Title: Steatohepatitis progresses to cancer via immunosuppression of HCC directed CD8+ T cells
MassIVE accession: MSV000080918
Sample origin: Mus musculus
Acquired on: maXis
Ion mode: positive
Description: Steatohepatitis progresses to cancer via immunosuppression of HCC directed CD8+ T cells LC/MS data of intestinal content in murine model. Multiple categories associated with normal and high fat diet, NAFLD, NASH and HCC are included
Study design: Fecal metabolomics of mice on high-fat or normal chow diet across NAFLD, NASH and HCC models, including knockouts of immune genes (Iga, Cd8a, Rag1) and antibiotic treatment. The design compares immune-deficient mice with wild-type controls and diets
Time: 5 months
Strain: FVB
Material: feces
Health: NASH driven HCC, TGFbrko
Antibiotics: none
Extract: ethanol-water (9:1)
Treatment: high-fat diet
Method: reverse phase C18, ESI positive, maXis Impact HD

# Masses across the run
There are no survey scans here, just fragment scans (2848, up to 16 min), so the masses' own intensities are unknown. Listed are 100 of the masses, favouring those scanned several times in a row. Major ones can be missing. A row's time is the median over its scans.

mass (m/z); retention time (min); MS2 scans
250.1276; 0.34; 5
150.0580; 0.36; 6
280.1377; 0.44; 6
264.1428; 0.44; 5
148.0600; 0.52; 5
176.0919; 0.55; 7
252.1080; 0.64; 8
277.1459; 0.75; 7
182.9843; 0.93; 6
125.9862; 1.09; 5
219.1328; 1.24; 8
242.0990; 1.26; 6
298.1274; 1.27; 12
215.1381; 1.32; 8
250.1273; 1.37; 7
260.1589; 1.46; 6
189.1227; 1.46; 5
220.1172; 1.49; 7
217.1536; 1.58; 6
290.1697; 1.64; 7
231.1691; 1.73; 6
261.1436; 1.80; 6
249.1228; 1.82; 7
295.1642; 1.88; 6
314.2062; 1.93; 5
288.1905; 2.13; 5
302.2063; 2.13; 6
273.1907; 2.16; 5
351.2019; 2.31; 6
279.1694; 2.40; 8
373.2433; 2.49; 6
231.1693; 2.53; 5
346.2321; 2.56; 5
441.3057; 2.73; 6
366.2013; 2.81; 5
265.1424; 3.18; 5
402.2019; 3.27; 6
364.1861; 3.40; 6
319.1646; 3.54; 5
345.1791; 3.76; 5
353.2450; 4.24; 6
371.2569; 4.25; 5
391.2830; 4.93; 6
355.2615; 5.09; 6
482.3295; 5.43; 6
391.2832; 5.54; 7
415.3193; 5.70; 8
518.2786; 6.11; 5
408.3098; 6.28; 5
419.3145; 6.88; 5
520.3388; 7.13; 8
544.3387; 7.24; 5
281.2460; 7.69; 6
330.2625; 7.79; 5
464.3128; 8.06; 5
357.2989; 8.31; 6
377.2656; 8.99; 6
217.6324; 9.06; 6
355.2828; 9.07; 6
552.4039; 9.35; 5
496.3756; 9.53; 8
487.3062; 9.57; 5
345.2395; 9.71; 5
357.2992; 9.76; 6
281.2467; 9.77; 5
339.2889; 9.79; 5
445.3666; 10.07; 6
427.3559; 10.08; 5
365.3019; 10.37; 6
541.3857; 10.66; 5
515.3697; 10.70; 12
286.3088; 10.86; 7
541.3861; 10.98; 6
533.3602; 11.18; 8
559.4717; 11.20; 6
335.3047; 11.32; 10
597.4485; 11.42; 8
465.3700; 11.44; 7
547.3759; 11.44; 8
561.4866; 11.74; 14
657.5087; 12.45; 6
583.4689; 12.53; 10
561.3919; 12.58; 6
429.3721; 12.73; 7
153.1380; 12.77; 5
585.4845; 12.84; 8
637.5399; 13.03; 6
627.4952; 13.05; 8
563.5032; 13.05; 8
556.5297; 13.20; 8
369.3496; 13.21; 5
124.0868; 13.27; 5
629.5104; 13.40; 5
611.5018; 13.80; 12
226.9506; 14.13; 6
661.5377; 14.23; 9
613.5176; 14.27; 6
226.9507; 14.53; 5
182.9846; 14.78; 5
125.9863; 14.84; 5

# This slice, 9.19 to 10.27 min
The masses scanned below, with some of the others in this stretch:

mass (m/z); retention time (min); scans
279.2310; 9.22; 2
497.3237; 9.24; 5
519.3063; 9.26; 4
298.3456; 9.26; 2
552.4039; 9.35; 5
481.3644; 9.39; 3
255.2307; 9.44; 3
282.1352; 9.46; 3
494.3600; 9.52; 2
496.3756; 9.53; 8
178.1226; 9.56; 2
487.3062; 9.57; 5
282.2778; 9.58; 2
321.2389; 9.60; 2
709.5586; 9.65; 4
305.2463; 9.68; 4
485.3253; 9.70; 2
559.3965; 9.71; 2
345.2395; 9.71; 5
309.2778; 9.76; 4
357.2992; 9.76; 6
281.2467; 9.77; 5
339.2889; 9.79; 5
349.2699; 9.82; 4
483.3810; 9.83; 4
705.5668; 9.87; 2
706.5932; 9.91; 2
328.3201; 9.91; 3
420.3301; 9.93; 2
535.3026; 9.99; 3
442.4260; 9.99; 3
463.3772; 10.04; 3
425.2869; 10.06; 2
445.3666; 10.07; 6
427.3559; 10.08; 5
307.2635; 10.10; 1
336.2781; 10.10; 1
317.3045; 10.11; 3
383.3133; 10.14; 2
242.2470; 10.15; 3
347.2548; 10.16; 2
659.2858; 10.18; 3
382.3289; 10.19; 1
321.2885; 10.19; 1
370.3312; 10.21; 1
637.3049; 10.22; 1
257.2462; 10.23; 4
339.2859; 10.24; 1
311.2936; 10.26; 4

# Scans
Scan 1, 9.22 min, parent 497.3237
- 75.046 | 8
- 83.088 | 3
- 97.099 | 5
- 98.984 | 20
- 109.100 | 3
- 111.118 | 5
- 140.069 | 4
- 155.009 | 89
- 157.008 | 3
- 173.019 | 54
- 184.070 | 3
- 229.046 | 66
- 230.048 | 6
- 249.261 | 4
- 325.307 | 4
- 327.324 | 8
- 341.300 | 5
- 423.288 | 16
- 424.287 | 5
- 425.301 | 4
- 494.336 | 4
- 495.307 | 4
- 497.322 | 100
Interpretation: Likely the lipid LPG O-18:1 (C24H49O8P, [M+H]+).
Peaks: 497.322 C24H50O8P+ (precursor); 425.301 C21H46O6P+ (loss of C3H4O2); 423.288 C21H44O6P+ (loss of C3H6O2); 327.324 C21H43O2+; 325.307 C21H41O2+; 229.046 C6H14O7P+; 155.009 C3H8O5P+; 111.118 C8H15+; 98.984 H4O4P+

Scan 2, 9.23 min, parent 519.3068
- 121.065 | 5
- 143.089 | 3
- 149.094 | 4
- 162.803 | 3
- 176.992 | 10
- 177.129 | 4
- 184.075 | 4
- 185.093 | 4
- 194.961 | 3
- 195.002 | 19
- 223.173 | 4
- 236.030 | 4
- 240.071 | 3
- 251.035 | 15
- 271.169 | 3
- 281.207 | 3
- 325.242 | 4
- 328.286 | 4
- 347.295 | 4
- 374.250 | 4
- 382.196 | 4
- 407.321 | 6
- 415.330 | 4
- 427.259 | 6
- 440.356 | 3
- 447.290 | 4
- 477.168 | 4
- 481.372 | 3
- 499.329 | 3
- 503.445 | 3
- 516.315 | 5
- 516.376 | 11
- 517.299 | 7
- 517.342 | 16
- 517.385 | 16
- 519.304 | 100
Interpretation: Comes out with scan 1, and the two masses fit one molecule, C24H49O8P, as [M+H]+ there and [M+Na]+ here. So this ion is probably C24H49NaO8P+.

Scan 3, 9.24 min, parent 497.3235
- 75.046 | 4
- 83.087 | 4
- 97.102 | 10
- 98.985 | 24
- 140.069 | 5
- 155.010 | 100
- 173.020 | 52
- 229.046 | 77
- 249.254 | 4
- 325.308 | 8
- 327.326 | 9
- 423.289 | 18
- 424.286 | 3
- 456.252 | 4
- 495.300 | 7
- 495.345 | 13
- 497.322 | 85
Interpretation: Likely the lipid LPG O-18:1 (C24H49O8P, [M+H]+).
Peaks: 497.322 C24H50O8P+ (precursor); 423.289 C21H44O6P+ (loss of C3H6O2); 327.326 C21H43O2+; 325.308 C21H41O2+; 229.046 C6H14O7P+; 173.020 C3H10O6P+; 155.010 C3H8O5P+; 98.985 H4O4P+; 97.102 C7H13+

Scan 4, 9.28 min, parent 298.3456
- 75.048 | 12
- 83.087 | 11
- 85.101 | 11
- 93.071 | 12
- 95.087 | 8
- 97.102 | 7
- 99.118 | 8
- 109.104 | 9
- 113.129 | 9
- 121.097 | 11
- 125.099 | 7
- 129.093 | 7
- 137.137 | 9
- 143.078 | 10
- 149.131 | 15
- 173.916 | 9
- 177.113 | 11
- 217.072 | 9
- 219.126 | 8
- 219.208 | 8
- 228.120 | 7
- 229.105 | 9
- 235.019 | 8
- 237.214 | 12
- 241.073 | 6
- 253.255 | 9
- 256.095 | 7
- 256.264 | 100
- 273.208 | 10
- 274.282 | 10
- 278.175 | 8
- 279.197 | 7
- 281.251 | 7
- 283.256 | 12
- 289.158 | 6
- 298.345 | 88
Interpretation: Small ions: 93.071 C7H9+, 85.101 C6H13+.

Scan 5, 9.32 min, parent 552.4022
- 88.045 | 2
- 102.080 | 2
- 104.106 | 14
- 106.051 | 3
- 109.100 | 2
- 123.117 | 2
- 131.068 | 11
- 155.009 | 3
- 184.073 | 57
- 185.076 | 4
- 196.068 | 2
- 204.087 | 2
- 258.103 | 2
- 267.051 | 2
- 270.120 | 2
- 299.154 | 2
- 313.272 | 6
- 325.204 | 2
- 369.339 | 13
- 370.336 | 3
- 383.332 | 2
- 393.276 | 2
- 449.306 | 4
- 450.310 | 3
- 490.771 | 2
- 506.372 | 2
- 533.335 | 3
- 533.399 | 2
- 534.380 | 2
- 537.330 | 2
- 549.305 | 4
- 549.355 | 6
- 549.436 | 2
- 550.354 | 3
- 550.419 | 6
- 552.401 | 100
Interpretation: Level 3: LPC 20:0 | C28H58NO7P | [M+H]+. Branching and the place of the chain on the backbone are not determined.
Peaks: 552.401 C28H59NO7P+ (precursor); 450.310 C26H45NO3P+; 313.272 C19H37O3+; 184.073 C5H15NO4P+; 109.100 C8H13+; 104.106 C5H14NO+

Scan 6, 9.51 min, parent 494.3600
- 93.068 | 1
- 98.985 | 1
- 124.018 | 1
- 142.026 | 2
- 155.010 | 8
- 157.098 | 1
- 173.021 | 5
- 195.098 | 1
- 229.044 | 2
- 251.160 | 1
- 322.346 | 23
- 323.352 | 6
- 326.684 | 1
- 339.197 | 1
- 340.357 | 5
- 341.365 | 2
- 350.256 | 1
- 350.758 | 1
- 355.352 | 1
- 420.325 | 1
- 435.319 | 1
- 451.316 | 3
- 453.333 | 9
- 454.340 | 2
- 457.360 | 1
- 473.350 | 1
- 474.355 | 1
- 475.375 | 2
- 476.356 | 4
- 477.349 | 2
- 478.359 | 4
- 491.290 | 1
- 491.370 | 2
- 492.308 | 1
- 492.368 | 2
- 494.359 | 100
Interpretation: Ion formula C25H53NO6P+; adduct and structure open. Class: Glycerophospholipids.
Peaks: 494.359 C25H53NO6P+ (precursor); 453.333 C23H50O6P+ (loss of C2H3N); 451.316 C23H48O6P+ (loss of C2H5N); 435.319 C23H48O5P+ (loss of C2H5NO); 420.325 C22H47NO4P+ (loss of C3H6O2); 340.357 C22H46NO+; 322.346 C22H44N+; 173.021 C3H10O6P+; 155.010 C3H8O5P+; 142.026 C2H9NO4P+; 98.985 H4O4P+

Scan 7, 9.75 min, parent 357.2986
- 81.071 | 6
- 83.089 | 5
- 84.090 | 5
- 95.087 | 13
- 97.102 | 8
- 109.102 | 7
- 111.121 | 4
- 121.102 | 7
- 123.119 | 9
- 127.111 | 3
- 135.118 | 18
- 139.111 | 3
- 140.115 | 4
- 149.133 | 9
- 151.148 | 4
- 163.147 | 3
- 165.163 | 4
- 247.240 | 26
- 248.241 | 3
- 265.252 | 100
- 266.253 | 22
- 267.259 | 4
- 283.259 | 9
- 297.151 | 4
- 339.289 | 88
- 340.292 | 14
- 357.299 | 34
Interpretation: [M+H]+ of C21H40O4. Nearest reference: MG 18:1; the fit is partial.
Peaks: 357.299 C21H41O4+ (precursor); 339.289 C21H39O3+ (loss of H2O); 265.252 C18H33O+ (loss of C3H8O3); 247.240 C18H31+; 165.163 C12H21+; 163.147 C12H19+; 151.148 C11H19+; 149.133 C11H17+; 139.111 C9H15O+; 135.118 C10H15+; 121.102 C9H13+; 109.102 C8H13+; 97.102 C7H13+

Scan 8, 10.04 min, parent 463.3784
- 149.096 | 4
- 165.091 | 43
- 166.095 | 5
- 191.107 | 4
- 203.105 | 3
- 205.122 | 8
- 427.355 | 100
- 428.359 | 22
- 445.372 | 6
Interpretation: Tentatively Cc1c(C)c2c(c(C)c1O)CCC(C)(CCCC(C)CCCC(C)(O)CCCC(C)(C)O)O2 or a related isomer (C29H50O4, [M+H]+). Class: Prenol lipids.
Ranked candidates for C29H50O4 [M+H]+: Cc1c(C)c2c(c(C)c1O)CCC(C)(CCCC(C)CCCC(C)(O)CCCC(C)(C)O)O2 37%; CC1=C(C)C(=O)C(CCC(C)(O)CCCC(C)CCCC(C)CCCC(C)(C)O)=C(C)C1=O 10%; Cc1c(C)c2c(c(C)c1O)CCC(C)(CCCC(C)CC(O)CC(C)CCCC(C)(C)O)O2 9%; Cc1c(C)c2c(c(C)c1O)CC(O)C(C)(CCCC(C)CCCC(C)CCCC(C)CO)O2 (in silico) 4%; something else 40%
Peaks: 427.355 C29H47O2+ (loss of 2 H2O); 205.122 C13H17O2+; 191.107 C12H15O2+; 165.091 C10H13O2+; 149.096 C10H13O+

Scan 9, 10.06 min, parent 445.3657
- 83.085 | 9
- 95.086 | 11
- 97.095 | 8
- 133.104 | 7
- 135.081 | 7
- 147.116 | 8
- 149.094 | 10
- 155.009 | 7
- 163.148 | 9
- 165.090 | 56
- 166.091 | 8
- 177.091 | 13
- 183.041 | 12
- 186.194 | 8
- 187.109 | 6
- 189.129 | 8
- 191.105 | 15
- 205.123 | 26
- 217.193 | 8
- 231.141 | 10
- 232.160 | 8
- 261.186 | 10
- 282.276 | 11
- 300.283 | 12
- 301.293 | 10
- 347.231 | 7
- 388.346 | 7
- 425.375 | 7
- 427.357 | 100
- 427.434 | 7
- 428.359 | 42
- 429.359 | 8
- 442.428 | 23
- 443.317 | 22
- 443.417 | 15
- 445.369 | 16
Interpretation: Appears at about the same time as scan 8, and the two masses fit one molecule, C29H50O4, as [M+H]+ there and [M+H-H2O]+ here. That would make the ion C29H49O3+.
Peaks: 445.369 C29H49O3+ (precursor); 427.357 C29H47O2+ (loss of H2O); 261.186 C17H25O2+; 205.123 C13H17O2+; 191.105 C12H15O2+; 189.129 C13H17O+; 177.091 C11H13O2+; 165.090 C10H13O2+; 163.148 C12H19+; 147.116 C11H15+; 135.081 C9H11O+; 95.086 C7H11+; 83.085 C6H11+

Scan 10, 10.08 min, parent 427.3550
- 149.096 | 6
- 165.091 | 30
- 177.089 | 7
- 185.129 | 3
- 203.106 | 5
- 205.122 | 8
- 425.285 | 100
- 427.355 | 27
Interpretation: Comes out with scan 8, and the two masses fit one molecule, C29H50O4, as [M+H]+ there and [M+H-2H2O]+ here. The ion is then C29H47O2+.

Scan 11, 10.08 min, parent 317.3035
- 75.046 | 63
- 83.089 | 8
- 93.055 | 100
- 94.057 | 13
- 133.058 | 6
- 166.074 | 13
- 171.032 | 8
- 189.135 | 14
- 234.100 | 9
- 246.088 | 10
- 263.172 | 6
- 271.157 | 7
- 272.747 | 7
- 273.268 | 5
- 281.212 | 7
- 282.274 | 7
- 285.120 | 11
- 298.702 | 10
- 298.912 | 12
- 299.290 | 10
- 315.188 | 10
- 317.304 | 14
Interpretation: Likely formula C19H40O3 ([M+H]+, ion C19H41O3+).

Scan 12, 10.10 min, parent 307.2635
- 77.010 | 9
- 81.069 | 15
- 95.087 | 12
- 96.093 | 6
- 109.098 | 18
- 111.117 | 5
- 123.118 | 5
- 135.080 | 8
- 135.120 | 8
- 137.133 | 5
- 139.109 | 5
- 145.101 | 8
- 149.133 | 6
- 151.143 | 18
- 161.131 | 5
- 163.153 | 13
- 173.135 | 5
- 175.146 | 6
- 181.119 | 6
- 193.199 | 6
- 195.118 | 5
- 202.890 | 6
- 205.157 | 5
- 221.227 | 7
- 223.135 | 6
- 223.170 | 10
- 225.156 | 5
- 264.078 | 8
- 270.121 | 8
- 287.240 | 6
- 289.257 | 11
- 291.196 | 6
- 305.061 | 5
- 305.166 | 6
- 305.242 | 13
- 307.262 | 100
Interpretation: Ion formula C20H35O2+; adduct and structure open.

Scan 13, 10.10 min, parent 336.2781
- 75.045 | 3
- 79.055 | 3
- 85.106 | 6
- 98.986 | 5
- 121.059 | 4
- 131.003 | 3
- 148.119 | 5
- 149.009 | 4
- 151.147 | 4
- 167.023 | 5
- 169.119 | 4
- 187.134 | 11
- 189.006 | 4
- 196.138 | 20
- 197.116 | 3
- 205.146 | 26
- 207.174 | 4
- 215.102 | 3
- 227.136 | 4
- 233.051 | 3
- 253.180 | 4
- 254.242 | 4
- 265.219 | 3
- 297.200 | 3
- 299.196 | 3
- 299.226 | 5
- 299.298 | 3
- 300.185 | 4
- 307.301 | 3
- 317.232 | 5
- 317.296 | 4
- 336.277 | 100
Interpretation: Small ions: 79.055 C6H7+, 75.045 C3H7O2+.

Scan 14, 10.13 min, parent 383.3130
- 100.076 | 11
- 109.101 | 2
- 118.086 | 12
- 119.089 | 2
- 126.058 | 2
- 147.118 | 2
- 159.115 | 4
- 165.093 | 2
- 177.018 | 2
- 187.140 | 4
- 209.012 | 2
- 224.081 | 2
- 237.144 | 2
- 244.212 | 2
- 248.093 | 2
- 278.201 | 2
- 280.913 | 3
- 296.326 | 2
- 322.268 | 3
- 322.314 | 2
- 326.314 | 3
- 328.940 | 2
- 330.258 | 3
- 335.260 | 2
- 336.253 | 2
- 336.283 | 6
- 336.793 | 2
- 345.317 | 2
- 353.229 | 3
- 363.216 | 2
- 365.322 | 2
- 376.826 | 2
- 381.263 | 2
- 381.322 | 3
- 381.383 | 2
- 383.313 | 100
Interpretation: Small ions: 147.118 C11H15+, 118.086 C5H12NO2+, 109.101 C8H13+.

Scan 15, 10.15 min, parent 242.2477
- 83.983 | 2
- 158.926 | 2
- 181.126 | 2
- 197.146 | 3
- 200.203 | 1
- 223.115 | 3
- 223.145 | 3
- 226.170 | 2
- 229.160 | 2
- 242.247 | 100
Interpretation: Ion formula probably C15H32NO+. A better scan would help confirm this.

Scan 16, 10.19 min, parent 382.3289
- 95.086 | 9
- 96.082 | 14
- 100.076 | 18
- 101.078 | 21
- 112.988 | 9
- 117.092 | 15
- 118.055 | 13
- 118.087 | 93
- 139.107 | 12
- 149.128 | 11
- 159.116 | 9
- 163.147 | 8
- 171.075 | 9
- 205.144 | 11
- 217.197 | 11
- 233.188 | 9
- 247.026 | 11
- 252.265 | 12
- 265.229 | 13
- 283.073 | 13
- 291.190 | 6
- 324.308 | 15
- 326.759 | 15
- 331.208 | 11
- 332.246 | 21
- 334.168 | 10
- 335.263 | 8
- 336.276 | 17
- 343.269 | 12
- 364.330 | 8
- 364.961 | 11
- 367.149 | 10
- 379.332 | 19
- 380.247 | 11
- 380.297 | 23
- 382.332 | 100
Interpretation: Ion formula C23H44NO3+; adduct and structure open. A better scan would help confirm this. Much of the strong signal is not assigned to this ion.

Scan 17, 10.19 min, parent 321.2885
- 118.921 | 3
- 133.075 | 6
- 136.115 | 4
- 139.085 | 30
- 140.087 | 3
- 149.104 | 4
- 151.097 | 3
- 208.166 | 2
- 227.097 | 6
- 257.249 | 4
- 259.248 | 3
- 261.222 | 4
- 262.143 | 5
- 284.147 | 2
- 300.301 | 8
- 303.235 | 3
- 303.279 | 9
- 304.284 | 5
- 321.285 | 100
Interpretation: Losses from the precursor: H2O to 303.279.

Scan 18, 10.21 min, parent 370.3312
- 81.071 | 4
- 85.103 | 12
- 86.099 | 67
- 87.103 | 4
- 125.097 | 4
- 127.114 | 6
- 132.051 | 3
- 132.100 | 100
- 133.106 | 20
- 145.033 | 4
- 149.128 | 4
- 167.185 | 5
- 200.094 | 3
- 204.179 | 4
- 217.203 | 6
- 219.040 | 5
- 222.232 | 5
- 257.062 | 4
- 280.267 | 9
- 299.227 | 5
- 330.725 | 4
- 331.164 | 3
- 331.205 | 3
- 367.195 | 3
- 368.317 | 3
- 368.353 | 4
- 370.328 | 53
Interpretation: Ion formula C22H44NO3+; adduct and structure open. A better scan would help confirm this. Much of the strong signal is not assigned to this ion.

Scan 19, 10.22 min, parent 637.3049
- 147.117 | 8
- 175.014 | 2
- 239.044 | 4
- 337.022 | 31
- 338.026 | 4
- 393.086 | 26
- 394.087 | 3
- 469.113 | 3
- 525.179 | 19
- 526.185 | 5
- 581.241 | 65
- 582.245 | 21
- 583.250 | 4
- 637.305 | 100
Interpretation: Ion formula probably C33H51O8P2+.
Ranked candidates for C33H50O8P2 [M+H]+: CC(C)(C)c1ccc(OP2(=O)OCC3(CO2)COP(=O)(Oc2ccc(C(C)(C)C)cc2C(C)(C)C)OC3)c(C(C)(C)C)c1 47%; something else 53%
Peaks: 637.305 C33H51O8P2+ (precursor); 581.241 C29H43O8P2+ (loss of C4H8); 525.179 C25H35O8P2+; 469.113 C21H27O8P2+; 393.086 C15H23O8P2+; 239.044 C4H17O7P2+; 147.117 C11H15+

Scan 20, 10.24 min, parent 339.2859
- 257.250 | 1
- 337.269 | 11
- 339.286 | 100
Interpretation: Ion formula probably C21H39O3+. A better scan would help confirm this.

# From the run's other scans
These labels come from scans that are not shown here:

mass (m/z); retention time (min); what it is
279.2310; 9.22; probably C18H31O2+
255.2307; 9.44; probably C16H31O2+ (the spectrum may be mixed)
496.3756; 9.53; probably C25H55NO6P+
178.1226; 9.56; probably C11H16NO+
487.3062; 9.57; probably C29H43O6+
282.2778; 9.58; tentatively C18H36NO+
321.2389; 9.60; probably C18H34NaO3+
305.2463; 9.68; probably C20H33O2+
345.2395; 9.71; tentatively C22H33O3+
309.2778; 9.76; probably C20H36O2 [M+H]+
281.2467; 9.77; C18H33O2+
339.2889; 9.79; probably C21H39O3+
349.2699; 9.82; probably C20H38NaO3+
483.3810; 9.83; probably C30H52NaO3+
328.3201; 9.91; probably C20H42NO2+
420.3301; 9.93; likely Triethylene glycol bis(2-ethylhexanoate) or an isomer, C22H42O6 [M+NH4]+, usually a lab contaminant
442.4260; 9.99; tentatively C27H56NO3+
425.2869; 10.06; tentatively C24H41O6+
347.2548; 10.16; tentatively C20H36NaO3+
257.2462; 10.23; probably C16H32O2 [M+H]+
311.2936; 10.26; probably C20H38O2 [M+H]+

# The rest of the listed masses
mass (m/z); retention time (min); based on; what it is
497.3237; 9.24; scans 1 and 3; likely LPG O-18:1, C24H49O8P [M+H]+
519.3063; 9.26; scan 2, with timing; probably [M+Na]+ of the molecule that gives 497.3237 (likely LPG O-18:1)
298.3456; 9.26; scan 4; no label
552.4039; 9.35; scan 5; LPC 20:0, C28H58NO7P [M+H]+
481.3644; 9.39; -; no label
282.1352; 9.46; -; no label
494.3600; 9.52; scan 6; C25H53NO6P+
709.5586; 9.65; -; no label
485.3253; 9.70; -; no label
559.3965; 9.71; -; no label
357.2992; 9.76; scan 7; tentatively MG 18:1 or an isomer, C21H40O4 [M+H]+
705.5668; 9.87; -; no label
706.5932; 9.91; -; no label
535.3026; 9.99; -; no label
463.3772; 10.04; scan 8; tentatively Cc1c(C)c2c(c(C)c1O)CCC(C)(CCCC(C)CCCC(C)(O)CCCC(C)(C)O)O2 or an isomer, C29H50O4 [M+H]+
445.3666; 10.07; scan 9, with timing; probably [M+H-H2O]+ of the molecule that gives 463.3772 (C29H50O4)
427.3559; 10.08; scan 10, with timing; probably [M+H-2H2O]+ of the molecule that gives 463.3772 (C29H50O4)
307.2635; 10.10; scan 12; probably C20H35O2+
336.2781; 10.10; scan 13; no label
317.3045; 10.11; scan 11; probably C19H40O3 [M+H]+
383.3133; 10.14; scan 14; no label
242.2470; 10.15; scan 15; tentatively C15H32NO+
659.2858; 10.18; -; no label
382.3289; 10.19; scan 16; probably C23H44NO3+ (the spectrum may be mixed)
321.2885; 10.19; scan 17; no label
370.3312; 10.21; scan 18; probably C22H44NO3+ (the spectrum may be mixed)
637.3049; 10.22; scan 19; tentatively C33H51O8P2+
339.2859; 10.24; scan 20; tentatively C21H39O3+

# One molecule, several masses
- At 9.24 min, 2 masses probably come from one molecule, likely LPG O-18:1 (C24H49O8P): 497.3237 [M+H]+ and 519.3063 [M+Na]+.
- At 10.04 min, 3 masses probably come from one molecule, tentatively Cc1c(C)c2c(c(C)c1O)CCC(C)(CCCC(C)CCCC(C)(O)CCCC(C)(C)O)O2 or an isomer (C29H50O4): 463.3772 [M+H]+, 445.3666 [M+H-H2O]+ and 427.3559 [M+H-2H2O]+.